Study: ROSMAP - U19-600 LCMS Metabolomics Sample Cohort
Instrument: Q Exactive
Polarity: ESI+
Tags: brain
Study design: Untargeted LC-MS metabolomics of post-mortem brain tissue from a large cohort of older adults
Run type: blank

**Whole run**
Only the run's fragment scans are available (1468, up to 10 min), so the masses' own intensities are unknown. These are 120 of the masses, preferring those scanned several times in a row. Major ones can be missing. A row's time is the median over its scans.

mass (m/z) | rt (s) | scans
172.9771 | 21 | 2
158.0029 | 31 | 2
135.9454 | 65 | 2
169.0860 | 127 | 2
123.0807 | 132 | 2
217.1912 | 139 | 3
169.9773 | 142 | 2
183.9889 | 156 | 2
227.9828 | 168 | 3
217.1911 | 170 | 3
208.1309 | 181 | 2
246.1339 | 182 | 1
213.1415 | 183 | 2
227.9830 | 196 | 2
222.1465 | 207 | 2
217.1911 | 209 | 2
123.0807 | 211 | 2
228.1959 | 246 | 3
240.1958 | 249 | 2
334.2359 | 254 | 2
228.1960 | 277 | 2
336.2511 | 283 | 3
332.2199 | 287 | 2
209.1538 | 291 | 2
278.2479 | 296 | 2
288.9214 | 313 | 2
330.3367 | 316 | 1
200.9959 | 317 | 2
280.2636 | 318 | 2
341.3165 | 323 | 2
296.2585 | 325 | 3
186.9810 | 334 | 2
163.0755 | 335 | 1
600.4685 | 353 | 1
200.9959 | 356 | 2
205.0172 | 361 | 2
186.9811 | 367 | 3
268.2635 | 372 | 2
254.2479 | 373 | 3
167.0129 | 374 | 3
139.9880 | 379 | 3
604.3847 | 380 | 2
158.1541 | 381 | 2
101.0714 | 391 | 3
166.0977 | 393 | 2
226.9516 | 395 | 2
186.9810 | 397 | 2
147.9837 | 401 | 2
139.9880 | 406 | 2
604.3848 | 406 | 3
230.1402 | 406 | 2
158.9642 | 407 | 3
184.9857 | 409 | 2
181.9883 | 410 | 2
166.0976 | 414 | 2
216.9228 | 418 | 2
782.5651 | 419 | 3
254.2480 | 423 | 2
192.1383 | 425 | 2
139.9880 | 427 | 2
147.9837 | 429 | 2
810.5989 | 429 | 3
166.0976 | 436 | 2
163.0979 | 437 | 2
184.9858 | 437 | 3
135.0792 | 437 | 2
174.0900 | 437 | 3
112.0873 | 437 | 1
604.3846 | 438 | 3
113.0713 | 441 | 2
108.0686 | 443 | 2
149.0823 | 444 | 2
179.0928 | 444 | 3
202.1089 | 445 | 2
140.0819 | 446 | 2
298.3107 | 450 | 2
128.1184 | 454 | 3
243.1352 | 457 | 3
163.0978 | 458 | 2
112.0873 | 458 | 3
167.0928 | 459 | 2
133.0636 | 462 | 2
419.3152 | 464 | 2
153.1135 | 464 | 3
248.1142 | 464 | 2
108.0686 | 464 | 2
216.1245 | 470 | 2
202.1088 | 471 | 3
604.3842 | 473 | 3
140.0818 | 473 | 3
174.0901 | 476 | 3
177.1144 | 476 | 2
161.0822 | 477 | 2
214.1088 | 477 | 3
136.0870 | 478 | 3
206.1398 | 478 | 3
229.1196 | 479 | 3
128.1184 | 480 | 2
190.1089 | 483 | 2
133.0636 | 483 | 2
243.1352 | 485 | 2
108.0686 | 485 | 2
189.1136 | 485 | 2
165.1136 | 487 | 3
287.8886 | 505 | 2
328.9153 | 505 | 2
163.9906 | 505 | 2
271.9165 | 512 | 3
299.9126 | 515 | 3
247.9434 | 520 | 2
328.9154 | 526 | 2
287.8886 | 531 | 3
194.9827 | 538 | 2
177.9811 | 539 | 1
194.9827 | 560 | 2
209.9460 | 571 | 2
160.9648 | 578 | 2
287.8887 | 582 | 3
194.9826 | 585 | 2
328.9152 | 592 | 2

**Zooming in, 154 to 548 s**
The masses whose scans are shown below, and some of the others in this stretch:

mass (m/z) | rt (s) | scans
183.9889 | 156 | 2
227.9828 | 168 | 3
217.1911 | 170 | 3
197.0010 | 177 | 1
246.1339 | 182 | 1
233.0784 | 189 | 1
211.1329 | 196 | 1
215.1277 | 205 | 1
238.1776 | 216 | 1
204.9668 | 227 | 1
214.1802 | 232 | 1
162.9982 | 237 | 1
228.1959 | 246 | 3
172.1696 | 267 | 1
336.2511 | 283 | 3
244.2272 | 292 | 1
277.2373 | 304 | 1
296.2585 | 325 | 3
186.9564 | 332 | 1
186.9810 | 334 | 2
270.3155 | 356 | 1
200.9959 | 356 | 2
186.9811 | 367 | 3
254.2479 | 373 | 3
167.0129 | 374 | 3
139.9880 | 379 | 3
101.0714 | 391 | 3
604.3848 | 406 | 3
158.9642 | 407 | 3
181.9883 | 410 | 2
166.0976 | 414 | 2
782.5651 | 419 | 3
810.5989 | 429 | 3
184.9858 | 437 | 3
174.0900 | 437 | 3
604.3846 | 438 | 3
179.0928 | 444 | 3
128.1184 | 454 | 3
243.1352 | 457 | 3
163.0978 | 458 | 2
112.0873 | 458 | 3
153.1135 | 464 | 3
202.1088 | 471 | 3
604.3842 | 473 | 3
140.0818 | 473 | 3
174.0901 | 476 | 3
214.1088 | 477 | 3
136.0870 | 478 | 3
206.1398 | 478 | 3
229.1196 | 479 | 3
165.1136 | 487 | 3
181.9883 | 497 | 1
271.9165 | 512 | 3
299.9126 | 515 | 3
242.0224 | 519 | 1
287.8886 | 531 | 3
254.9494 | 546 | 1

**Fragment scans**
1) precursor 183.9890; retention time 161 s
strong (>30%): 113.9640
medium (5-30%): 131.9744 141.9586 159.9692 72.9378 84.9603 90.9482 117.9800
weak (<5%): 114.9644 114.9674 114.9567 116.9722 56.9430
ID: Reads as inorganic or metal-containing ion. Confidence 0.80.

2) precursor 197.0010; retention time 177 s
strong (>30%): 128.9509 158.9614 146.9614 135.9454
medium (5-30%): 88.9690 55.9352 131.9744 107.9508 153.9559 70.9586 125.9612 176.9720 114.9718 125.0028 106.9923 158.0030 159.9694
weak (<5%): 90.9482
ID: Reads as inorganic or metal-containing ion. Confidence 0.80.

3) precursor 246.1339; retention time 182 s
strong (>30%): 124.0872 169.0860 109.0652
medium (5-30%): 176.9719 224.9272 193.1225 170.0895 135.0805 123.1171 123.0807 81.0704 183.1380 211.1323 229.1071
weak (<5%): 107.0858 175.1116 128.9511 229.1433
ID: Assigned product ions: 169.0860 C9H13O3+, 135.0805 C9H11O+, 109.0652 C7H9O+. C11H20NO5+; most likely C11H16O5 as [M+NH4]+. No structure assigned.

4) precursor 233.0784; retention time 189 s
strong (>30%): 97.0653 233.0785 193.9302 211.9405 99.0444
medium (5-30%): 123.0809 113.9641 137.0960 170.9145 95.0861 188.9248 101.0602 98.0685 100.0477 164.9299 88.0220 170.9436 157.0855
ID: Ion formula C11H14NaO4+; adduct and structure open. Another ion of the same compound would help confirm this. Confidence 0.96.

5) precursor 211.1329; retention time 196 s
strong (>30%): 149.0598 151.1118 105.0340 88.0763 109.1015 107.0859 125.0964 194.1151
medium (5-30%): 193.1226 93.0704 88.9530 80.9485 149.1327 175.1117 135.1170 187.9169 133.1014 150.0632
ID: Assigned ions: 151.1118 C10H15O+, 149.0598 C9H9O2+, 105.0340 C7H5O+. C12H19O3+; most likely C12H18O3 as [M+H]+. No structure assigned. Confidence 0.90.

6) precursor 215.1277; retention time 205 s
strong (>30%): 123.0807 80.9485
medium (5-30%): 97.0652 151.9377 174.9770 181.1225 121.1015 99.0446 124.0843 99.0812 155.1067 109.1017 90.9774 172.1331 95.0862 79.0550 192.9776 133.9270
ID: Assigned ions: 123.0807 C8H11O+, 121.1015 C9H13+, 99.0446 C5H7O2+, 97.0652 C6H9O+. C11H19O4+; most likely C11H18O4 as [M+H]+. No structure assigned. Confidence 0.94.

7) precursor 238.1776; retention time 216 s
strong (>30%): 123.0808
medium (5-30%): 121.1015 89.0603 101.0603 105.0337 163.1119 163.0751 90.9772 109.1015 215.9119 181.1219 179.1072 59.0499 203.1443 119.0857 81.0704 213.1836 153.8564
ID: Ion formula C12H25NNaO2+; adduct and structure open. Another ion of the same compound would help confirm this. Confidence 0.98.

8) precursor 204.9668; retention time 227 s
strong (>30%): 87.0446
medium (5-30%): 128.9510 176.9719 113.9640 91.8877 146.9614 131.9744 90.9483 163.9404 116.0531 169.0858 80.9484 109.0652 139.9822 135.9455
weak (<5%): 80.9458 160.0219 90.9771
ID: Reads as inorganic or metal-containing ion. Confidence 0.80.

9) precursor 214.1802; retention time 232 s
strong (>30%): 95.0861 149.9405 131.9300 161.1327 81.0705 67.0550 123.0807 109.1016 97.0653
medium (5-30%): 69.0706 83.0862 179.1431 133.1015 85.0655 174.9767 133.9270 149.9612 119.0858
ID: Assigned product ions: 161.1327 C12H17+, 95.0861 C7H11+, 81.0705 C6H9+. C12H24NO2+; most likely C12H20O2 as [M+NH4]+. No structure assigned. Confidence 0.98.

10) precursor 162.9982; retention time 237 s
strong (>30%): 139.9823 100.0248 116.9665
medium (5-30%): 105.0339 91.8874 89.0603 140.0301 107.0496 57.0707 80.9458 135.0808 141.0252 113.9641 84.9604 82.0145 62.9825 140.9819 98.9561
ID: Reads as inorganic or metal-containing ion. Confidence 0.80.

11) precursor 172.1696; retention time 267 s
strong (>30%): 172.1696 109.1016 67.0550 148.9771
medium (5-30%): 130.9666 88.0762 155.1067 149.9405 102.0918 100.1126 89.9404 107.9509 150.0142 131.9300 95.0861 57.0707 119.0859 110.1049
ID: C10H22NO+; most likely C10H21NO as [M+H]+. No structure assigned. Confidence 0.90.

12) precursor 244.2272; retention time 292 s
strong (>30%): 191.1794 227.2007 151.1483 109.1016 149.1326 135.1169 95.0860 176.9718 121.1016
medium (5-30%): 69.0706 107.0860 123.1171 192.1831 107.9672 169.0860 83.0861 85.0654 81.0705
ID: Peaks explained: 227.2007 C14H27O2+, 191.1794 C14H23+, 151.1483 C11H19+, 149.1326 C11H17+, 109.1016 C8H13+, 95.0860 C7H11+. Ion formula C14H30NO2+; adduct and structure open. Confidence 1.00.

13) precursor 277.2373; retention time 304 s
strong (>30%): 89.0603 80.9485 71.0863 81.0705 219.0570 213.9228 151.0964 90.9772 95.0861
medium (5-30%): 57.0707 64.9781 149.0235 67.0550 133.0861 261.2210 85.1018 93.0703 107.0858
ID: Peaks explained: 151.0964 C6H15O4+, 95.0861 C7H11+, 81.0705 C6H9+, 71.0863 C5H11+, 67.0550 C5H7+, 57.0707 C4H9+. C15H33O4+; most likely C15H32O4 as [M+H]+. No structure assigned. Confidence 0.96.
Possible structures for C15H32O4 [M+H]+ (probability): 2-[2-(2-nonoxyethoxy)ethoxy]ethanol, CCCCCCCCCOCCOCCOCCO (0.27) | none of these (0.73)

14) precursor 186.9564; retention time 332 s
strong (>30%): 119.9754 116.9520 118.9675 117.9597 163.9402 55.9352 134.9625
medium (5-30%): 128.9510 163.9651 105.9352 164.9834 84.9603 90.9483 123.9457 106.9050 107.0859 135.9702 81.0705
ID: Reads as inorganic or metal-containing ion. Confidence 0.80.

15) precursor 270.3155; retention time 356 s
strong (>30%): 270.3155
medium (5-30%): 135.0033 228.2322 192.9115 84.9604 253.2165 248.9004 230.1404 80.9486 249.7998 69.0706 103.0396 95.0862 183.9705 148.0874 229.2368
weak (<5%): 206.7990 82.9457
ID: Best ion formula, uncertain: C18H40N+.

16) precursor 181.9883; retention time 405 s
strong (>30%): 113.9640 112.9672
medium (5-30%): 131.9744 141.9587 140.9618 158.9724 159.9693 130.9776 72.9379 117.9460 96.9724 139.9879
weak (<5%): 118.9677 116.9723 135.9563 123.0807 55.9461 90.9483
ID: Reads as inorganic or metal-containing ion. Confidence 0.80.

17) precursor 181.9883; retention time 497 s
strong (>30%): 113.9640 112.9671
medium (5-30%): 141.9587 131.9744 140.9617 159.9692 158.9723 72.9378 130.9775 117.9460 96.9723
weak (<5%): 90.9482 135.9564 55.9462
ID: Reads as inorganic or metal-containing ion. Confidence 0.80.

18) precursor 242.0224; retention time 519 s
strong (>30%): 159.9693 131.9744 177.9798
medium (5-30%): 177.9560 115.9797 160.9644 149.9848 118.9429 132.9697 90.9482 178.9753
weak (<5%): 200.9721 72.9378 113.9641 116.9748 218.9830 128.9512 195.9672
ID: Reads as inorganic or metal-containing ion. Confidence 0.80.

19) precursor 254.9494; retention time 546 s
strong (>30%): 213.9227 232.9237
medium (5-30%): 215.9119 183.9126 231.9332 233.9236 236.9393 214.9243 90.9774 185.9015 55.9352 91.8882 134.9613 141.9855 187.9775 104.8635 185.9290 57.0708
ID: Reads as inorganic or metal-containing ion. Confidence 0.80.

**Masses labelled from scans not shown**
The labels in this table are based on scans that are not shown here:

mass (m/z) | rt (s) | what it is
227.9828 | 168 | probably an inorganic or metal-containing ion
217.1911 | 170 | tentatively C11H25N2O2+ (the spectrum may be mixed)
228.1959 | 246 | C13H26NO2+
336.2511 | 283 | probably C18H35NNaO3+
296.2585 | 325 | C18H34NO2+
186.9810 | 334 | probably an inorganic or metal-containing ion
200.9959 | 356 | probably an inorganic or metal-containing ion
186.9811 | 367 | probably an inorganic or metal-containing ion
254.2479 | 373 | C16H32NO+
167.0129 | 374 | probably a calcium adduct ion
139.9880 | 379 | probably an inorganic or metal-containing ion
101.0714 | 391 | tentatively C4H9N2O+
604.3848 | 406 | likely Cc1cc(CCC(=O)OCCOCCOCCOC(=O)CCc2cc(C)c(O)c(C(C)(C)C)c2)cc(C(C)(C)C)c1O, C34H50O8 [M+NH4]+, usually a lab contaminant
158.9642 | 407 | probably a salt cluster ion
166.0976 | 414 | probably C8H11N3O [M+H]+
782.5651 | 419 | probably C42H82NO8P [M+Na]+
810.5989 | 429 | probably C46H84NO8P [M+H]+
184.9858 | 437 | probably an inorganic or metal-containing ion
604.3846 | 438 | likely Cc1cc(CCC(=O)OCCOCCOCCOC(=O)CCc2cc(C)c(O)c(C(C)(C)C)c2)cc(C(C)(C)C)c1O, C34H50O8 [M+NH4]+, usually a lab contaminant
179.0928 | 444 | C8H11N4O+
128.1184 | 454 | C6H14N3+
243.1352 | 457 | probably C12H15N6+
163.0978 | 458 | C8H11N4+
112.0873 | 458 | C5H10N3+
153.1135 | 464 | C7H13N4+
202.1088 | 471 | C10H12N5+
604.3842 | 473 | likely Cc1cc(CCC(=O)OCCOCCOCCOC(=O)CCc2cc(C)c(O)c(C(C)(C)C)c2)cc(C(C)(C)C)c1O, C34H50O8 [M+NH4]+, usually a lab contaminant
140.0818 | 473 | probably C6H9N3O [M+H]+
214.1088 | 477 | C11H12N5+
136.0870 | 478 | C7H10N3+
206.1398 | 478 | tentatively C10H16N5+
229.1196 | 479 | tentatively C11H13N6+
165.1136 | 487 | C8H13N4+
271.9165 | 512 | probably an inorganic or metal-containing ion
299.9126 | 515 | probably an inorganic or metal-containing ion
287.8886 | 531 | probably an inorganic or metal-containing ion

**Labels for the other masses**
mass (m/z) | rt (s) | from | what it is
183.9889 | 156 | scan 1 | probably an inorganic or metal-containing ion
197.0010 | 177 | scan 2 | probably an inorganic or metal-containing ion
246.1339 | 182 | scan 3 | probably C11H16O5 [M+NH4]+
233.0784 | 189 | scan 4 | probably C11H14NaO4+
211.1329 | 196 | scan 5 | probably C12H18O3 [M+H]+
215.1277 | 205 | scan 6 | probably C11H18O4 [M+H]+
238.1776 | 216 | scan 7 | probably C12H25NNaO2+
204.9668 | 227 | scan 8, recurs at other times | probably an inorganic or metal-containing ion (perhaps background, or a peak's tail)
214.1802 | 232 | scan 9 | probably C12H20O2 [M+NH4]+
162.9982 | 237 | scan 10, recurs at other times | probably an inorganic or metal-containing ion (perhaps background, or a peak's tail)
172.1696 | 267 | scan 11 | probably C10H21NO [M+H]+
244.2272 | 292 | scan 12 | C14H30NO2+
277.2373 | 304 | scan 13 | probably C15H32O4 [M+H]+
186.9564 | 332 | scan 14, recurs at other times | probably an inorganic or metal-containing ion (perhaps background, or a peak's tail)
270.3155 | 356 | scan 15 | tentatively C18H40N+
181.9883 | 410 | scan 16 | probably an inorganic or metal-containing ion
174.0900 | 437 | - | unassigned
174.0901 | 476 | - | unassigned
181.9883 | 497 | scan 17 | probably an inorganic or metal-containing ion
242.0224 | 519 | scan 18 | probably an inorganic or metal-containing ion
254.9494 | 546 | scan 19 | probably an inorganic or metal-containing ion